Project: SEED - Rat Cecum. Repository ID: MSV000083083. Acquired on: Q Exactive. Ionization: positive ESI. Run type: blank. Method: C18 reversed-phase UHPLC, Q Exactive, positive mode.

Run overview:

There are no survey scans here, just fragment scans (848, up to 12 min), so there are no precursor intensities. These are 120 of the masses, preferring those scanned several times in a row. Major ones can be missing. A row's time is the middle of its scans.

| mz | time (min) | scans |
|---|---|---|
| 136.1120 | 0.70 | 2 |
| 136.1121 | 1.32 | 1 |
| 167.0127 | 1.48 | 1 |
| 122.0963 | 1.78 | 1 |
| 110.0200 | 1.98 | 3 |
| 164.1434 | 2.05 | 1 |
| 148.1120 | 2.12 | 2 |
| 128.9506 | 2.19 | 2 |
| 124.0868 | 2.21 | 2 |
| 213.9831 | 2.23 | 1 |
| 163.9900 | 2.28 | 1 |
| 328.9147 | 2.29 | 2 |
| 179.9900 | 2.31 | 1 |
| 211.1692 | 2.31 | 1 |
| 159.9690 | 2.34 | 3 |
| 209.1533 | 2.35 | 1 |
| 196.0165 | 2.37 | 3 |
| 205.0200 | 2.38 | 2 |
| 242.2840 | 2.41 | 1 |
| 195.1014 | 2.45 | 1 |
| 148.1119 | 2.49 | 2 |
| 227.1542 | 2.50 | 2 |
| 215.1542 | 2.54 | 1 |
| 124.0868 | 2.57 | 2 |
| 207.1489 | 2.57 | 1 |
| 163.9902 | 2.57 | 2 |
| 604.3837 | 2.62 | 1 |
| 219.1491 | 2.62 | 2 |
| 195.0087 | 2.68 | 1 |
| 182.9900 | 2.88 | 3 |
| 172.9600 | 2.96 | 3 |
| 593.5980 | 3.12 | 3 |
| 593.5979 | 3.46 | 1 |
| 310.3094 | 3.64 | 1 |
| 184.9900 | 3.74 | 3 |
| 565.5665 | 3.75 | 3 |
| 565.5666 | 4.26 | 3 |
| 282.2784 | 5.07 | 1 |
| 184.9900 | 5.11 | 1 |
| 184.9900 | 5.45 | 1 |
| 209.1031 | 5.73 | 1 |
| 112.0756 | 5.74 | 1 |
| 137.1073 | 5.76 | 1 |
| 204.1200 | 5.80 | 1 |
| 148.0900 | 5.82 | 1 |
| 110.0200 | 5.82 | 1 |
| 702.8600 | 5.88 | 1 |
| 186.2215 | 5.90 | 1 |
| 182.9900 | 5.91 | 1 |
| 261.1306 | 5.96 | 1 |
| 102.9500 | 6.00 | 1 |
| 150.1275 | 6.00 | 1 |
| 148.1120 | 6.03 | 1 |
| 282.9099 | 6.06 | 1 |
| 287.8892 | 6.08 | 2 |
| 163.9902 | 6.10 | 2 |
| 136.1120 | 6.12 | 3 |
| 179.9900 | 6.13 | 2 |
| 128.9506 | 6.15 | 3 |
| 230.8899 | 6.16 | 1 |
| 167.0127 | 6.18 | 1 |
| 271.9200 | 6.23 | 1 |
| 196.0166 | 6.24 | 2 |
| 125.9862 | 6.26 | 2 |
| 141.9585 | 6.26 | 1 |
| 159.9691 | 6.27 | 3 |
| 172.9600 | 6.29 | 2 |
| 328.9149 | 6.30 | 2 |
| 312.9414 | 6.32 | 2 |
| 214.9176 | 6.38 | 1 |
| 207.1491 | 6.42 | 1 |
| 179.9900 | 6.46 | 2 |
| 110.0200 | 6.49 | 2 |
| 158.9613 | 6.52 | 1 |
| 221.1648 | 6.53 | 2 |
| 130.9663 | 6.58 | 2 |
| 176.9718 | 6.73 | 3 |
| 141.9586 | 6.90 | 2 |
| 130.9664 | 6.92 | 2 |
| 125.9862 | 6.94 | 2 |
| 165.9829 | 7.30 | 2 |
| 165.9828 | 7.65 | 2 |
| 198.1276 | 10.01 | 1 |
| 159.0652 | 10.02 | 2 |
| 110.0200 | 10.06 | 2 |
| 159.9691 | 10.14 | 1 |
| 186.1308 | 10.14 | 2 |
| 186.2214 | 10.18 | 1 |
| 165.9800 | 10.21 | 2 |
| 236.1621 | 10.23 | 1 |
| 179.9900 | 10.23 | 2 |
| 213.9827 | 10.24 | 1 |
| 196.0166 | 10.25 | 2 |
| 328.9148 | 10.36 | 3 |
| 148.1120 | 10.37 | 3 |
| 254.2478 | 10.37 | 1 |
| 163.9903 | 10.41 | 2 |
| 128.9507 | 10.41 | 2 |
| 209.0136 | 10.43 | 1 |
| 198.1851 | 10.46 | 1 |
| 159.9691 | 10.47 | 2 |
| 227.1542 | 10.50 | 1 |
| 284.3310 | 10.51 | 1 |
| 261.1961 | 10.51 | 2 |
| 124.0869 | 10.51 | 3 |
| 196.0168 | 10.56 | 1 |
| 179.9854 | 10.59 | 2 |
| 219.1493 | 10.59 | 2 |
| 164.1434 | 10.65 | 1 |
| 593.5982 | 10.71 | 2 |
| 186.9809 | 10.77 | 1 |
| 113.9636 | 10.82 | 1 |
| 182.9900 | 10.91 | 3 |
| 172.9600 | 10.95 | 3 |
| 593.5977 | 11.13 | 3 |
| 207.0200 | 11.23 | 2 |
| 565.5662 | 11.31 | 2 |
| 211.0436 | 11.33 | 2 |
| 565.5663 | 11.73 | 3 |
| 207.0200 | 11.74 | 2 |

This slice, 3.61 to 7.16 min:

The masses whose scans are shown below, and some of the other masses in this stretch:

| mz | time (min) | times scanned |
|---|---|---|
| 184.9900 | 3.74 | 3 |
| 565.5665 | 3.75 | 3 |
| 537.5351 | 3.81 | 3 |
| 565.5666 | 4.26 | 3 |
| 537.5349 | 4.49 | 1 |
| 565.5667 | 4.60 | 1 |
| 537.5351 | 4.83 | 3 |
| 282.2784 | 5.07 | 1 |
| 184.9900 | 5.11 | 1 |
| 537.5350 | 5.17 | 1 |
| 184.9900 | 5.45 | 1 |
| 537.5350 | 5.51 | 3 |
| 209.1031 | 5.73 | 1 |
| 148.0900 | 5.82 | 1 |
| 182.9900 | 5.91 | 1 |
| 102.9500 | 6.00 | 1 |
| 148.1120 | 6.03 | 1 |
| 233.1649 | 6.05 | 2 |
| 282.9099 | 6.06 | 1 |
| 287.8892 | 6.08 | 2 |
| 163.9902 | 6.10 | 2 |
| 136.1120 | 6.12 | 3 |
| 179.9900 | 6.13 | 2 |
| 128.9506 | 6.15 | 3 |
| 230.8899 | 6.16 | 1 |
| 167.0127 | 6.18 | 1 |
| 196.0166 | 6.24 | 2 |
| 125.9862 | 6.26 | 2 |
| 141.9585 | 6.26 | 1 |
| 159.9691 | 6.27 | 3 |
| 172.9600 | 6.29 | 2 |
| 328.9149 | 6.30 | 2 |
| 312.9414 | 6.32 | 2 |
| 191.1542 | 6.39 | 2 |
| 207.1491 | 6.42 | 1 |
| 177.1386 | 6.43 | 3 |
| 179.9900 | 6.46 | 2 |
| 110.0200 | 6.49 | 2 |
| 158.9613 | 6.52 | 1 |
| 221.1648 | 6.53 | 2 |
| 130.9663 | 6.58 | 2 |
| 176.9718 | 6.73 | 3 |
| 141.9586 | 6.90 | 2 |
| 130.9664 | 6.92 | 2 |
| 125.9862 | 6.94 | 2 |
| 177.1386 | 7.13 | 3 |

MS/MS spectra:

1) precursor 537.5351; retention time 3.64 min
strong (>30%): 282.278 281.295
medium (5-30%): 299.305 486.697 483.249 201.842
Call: Ion C34H69N2O2+, likely [M+H]+ of C34H68N2O2; structure open.
Peak formulas, by exact mass: 299.305 C18H39N2O+; 282.278 C18H36NO+; 281.295 C18H37N2+
Ranked candidates for C34H68N2O2 [M+H]+: N-[2-(hexadecanoylamino)ethyl]hexadecanamide, CCCCCCCCCCCCCCCC(=O)NCCNC(=O)CCCCCCCCCCCCCCC, p=0.56; 2-hexyl-N-[2-(2-hexyldecanoylamino)ethyl]decanamide, CCCCCCCCC(CCCCCC)C(=O)NCCNC(=O)C(CCCCCC)CCCCCCCC, p=0.04; not listed, p=0.40

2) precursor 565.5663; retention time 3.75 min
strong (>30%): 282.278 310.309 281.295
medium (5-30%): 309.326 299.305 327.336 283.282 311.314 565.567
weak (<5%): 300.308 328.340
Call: Ion C36H73N2O2+, likely [M+H]+ of C36H72N2O2; structure open. Class: Fatty Acyls.
Peak formulas, by exact mass: 565.567 C36H73N2O2+ precursor; 327.336 C20H43N2O+; 310.309 C20H40NO+; 309.326 C20H41N2+; 299.305 C18H39N2O+; 282.278 C18H36NO+; 281.295 C18H37N2+
Ranked candidates for C36H72N2O2 [M+H]+: N-[2-(hexadecanoylamino)ethyl]octadecanamide, CCCCCCCCCCCCCCCCCC(=O)NCCNC(=O)CCCCCCCCCCCCCCC, p=0.56; not listed, p=0.44

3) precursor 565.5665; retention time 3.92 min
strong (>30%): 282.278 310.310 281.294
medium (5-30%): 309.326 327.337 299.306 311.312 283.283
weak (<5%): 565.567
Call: Ion C36H73N2O2+, likely [M+H]+ of C36H72N2O2; structure open. Class: Fatty Acyls.
Peak formulas, by exact mass: 565.567 C36H73N2O2+ precursor; 327.337 C20H43N2O+; 310.310 C20H40NO+; 309.326 C20H41N2+; 299.306 C18H39N2O+; 282.278 C18H36NO+; 281.294 C18H37N2+
Ranked candidates for C36H72N2O2 [M+H]+: N-[2-(hexadecanoylamino)ethyl]octadecanamide, CCCCCCCCCCCCCCCCCC(=O)NCCNC(=O)CCCCCCCCCCCCCCC, p=0.56; not listed, p=0.44

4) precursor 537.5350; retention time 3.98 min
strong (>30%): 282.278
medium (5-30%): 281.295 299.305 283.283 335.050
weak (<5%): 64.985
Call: Ion C34H69N2O2+, likely [M+H]+ of C34H68N2O2; structure open. Class: Fatty Acyls.
Peak formulas, by exact mass: 299.305 C18H39N2O+; 282.278 C18H36NO+; 281.295 C18H37N2+
Ranked candidates for C34H68N2O2 [M+H]+: N-[2-(hexadecanoylamino)ethyl]hexadecanamide, CCCCCCCCCCCCCCCC(=O)NCCNC(=O)CCCCCCCCCCCCCCC, p=0.58; not listed, p=0.42

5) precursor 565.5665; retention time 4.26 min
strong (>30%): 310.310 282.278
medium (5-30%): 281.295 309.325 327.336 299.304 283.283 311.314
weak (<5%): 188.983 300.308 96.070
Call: Ion C36H73N2O2+, likely [M+H]+ of C36H72N2O2; structure open. Class: Fatty Acyls.
Peak formulas, by exact mass: 327.336 C20H43N2O+; 310.310 C20H40NO+; 299.304 C18H39N2O+; 282.278 C18H36NO+; 281.295 C18H37N2+
Ranked candidates for C36H72N2O2 [M+H]+: N-[2-(hexadecanoylamino)ethyl]octadecanamide, CCCCCCCCCCCCCCCCCC(=O)NCCNC(=O)CCCCCCCCCCCCCCC, p=0.56; not listed, p=0.44

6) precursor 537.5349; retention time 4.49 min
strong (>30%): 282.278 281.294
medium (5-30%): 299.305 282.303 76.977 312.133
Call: Ion C34H69N2O2+, likely [M+H]+ of C34H68N2O2; structure open. Class: Fatty Acyls.
Peak formulas, by exact mass: 299.305 C18H39N2O+; 282.278 C18H36NO+; 281.294 C18H37N2+
Ranked candidates for C34H68N2O2 [M+H]+: N-[2-(hexadecanoylamino)ethyl]hexadecanamide, CCCCCCCCCCCCCCCC(=O)NCCNC(=O)CCCCCCCCCCCCCCC, p=0.56; 2-hexyl-N-[2-(2-hexyldecanoylamino)ethyl]decanamide, CCCCCCCCC(CCCCCC)C(=O)NCCNC(=O)C(CCCCCC)CCCCCCCC, p=0.04; not listed, p=0.40

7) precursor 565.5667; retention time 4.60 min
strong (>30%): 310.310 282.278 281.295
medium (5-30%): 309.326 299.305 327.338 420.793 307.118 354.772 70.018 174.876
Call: Ion C36H73N2O2+, likely [M+H]+ of C36H72N2O2; structure open. Class: Fatty Acyls.
Peak formulas, by exact mass: 327.338 C20H43N2O+; 310.310 C20H40NO+; 309.326 C20H41N2+; 299.305 C18H39N2O+; 282.278 C18H36NO+; 281.295 C18H37N2+
Ranked candidates for C36H72N2O2 [M+H]+: N-[2-(hexadecanoylamino)ethyl]octadecanamide, CCCCCCCCCCCCCCCCCC(=O)NCCNC(=O)CCCCCCCCCCCCCCC, p=0.55; not listed, p=0.45

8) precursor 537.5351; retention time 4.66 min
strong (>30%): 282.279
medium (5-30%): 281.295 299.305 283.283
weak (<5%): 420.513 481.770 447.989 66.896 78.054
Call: Ion C34H69N2O2+, likely [M+H]+ of C34H68N2O2; structure open. Class: Fatty Acyls.
Peak formulas, by exact mass: 299.305 C18H39N2O+; 282.279 C18H36NO+; 281.295 C18H37N2+
Ranked candidates for C34H68N2O2 [M+H]+: N-[2-(hexadecanoylamino)ethyl]hexadecanamide, CCCCCCCCCCCCCCCC(=O)NCCNC(=O)CCCCCCCCCCCCCCC, p=0.57; not listed, p=0.43

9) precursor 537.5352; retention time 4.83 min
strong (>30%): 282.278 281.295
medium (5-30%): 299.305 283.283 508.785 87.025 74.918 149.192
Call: Ion C34H69N2O2+, likely [M+H]+ of C34H68N2O2; structure open. Class: Fatty Acyls.
Peak formulas, by exact mass: 299.305 C18H39N2O+; 282.278 C18H36NO+; 281.295 C18H37N2+
Ranked candidates for C34H68N2O2 [M+H]+: N-[2-(hexadecanoylamino)ethyl]hexadecanamide, CCCCCCCCCCCCCCCC(=O)NCCNC(=O)CCCCCCCCCCCCCCC, p=0.57; not listed, p=0.43

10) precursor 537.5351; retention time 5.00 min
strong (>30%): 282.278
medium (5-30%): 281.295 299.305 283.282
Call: Ion C34H69N2O2+, likely [M+H]+ of C34H68N2O2; structure open. Class: Fatty Acyls.
Peak formulas, by exact mass: 299.305 C18H39N2O+; 282.278 C18H36NO+; 281.295 C18H37N2+
Ranked candidates for C34H68N2O2 [M+H]+: N-[2-(hexadecanoylamino)ethyl]hexadecanamide, CCCCCCCCCCCCCCCC(=O)NCCNC(=O)CCCCCCCCCCCCCCC, p=0.58; not listed, p=0.42

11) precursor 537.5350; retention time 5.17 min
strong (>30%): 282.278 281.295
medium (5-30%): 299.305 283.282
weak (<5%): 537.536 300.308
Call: Ion C34H69N2O2+, likely [M+H]+ of C34H68N2O2; structure open. Class: Fatty Acyls.
Peak formulas, by exact mass: 537.536 C34H69N2O2+ precursor; 299.305 C18H39N2O+; 282.278 C18H36NO+; 281.295 C18H37N2+
Ranked candidates for C34H68N2O2 [M+H]+: N-[2-(hexadecanoylamino)ethyl]hexadecanamide, CCCCCCCCCCCCCCCC(=O)NCCNC(=O)CCCCCCCCCCCCCCC, p=0.58; not listed, p=0.42

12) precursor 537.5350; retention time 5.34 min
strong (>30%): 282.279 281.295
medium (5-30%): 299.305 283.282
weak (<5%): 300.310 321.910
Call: Ion C34H69N2O2+, likely [M+H]+ of C34H68N2O2; structure open. Class: Fatty Acyls.
Peak formulas, by exact mass: 299.305 C18H39N2O+; 282.279 C18H36NO+; 281.295 C18H37N2+
Ranked candidates for C34H68N2O2 [M+H]+: N-[2-(hexadecanoylamino)ethyl]hexadecanamide, CCCCCCCCCCCCCCCC(=O)NCCNC(=O)CCCCCCCCCCCCCCC, p=0.58; not listed, p=0.42

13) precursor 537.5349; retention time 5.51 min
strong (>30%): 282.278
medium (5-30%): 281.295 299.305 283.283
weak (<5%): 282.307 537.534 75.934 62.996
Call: Ion C34H69N2O2+, likely [M+H]+ of C34H68N2O2; structure open.
Peak formulas, by exact mass: 537.534 C34H69N2O2+ precursor; 299.305 C18H39N2O+; 282.278 C18H36NO+; 281.295 C18H37N2+
Ranked candidates for C34H68N2O2 [M+H]+: N-[2-(hexadecanoylamino)ethyl]hexadecanamide, CCCCCCCCCCCCCCCC(=O)NCCNC(=O)CCCCCCCCCCCCCCC, p=0.58; not listed, p=0.42

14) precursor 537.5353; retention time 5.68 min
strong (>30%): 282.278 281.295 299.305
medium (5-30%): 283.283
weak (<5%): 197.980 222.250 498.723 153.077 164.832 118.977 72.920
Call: Ion C34H69N2O2+, likely [M+H]+ of C34H68N2O2; structure open. Class: Fatty Acyls.
Peak formulas, by exact mass: 299.305 C18H39N2O+; 282.278 C18H36NO+; 281.295 C18H37N2+
Ranked candidates for C34H68N2O2 [M+H]+: N-[2-(hexadecanoylamino)ethyl]hexadecanamide, CCCCCCCCCCCCCCCC(=O)NCCNC(=O)CCCCCCCCCCCCCCC, p=0.57; not listed, p=0.43

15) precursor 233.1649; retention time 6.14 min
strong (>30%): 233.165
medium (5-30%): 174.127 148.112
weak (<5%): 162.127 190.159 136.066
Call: Ion formula C14H21N2O+; adduct and structure open.
Peak formulas, by exact mass: 233.165 C14H21N2O+ precursor; 190.159 C13H20N+ loss of HNCO; 174.127 C12H16N+ loss of C2H5NO; 162.127 C11H16N+ loss of C3H5NO; 148.112 C10H14N+ loss of C4H7NO

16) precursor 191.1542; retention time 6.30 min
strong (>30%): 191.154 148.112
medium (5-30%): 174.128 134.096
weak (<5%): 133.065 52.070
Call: Ion C12H19N2+, likely [M+H]+ of C12H18N2; structure open.
Peak formulas, by exact mass: 191.154 C12H19N2+ precursor; 174.128 C12H16N+ loss of NH3; 148.112 C10H14N+ loss of C2H5N; 134.096 C9H12N+ loss of C3H7N

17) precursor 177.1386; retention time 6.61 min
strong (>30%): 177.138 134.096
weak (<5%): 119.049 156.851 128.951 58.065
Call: Ion C11H17N2+, likely [M+H]+ of C11H16N2; structure open.
Peak formulas, by exact mass: 177.138 C11H17N2+ precursor; 134.096 C9H12N+ loss of C2H5N; 58.065 C3H8N+
Ranked candidates for C11H16N2 [M+H]+: 1-(3-Methylphenyl)piperazine, Cc1cccc(N2CCNCC2)c1, p=0.18; Ortho-Methylphenylpiperazine, Cc1ccccc1N1CCNCC1, p=0.03; 1-methyl-4-(pyrrol-1-ylmethyl)-3,6-dihydro-2H-pyridine, CN1CC=C(Cn2cccc2)CC1, p=0.03; not listed, p=0.76

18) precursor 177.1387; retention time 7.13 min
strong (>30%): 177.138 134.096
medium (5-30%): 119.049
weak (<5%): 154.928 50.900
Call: Ion C11H17N2+, likely [M+H]+ of C11H16N2; structure open.
Peak formulas, by exact mass: 177.138 C11H17N2+ precursor; 134.096 C9H12N+ loss of C2H5N
Ranked candidates for C11H16N2 [M+H]+: 1-(3-Methylphenyl)piperazine, Cc1cccc(N2CCNCC2)c1, p=0.18; Ortho-Methylphenylpiperazine, Cc1ccccc1N1CCNCC1, p=0.04; not listed, p=0.78

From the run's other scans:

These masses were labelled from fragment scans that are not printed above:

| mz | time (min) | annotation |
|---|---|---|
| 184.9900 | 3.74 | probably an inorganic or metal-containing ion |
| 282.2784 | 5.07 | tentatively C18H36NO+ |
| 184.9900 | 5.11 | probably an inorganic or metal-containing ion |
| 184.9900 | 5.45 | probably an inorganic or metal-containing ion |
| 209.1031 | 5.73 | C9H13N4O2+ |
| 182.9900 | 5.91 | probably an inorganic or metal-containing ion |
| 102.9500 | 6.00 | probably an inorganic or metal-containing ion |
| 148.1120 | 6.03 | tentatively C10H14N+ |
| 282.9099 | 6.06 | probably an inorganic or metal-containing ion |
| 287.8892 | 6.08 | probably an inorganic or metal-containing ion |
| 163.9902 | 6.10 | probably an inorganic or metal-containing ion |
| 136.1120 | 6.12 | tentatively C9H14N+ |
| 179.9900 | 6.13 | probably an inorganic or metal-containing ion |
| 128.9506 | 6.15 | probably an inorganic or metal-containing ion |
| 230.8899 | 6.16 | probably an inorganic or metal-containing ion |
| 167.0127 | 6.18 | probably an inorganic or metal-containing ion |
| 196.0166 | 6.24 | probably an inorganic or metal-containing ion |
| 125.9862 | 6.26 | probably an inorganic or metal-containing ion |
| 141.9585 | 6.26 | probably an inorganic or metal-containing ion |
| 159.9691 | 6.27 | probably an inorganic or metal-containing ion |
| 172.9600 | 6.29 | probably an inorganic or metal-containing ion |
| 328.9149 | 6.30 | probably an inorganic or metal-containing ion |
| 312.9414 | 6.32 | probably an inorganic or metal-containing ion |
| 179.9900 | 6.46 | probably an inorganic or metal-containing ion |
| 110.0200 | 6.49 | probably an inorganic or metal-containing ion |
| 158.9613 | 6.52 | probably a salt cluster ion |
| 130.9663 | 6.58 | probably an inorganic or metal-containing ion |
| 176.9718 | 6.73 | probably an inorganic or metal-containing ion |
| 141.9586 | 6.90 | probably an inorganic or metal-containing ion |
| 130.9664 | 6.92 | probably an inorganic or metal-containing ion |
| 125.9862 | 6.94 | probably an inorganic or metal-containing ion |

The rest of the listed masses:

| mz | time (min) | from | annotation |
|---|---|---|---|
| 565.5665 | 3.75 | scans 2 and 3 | probably C36H72N2O2 [M+H]+ |
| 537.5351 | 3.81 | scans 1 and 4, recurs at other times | probably C34H68N2O2 [M+H]+ (perhaps background, or a peak's tail) |
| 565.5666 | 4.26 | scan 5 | probably C36H72N2O2 [M+H]+ |
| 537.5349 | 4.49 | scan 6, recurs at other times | probably C34H68N2O2 [M+H]+ (perhaps background, or a peak's tail) |
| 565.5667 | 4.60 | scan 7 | probably C36H72N2O2 [M+H]+ |
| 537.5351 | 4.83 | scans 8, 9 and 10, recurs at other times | probably C34H68N2O2 [M+H]+ (perhaps background, or a peak's tail) |
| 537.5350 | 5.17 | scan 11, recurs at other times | probably C34H68N2O2 [M+H]+ (perhaps background, or a peak's tail) |
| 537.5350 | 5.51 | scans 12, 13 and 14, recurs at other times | probably C34H68N2O2 [M+H]+ (perhaps background, or a peak's tail) |
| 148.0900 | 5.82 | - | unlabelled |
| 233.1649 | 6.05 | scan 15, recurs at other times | C14H21N2O+ (perhaps background, or a peak's tail) |
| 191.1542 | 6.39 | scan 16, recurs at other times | probably C12H18N2 [M+H]+ (perhaps background, or a peak's tail) |
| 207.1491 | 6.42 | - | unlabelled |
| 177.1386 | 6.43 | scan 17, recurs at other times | probably C11H16N2 [M+H]+ (perhaps background, or a peak's tail) |
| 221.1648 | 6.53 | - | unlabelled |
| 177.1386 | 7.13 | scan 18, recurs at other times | probably C11H16N2 [M+H]+ (perhaps background, or a peak's tail) |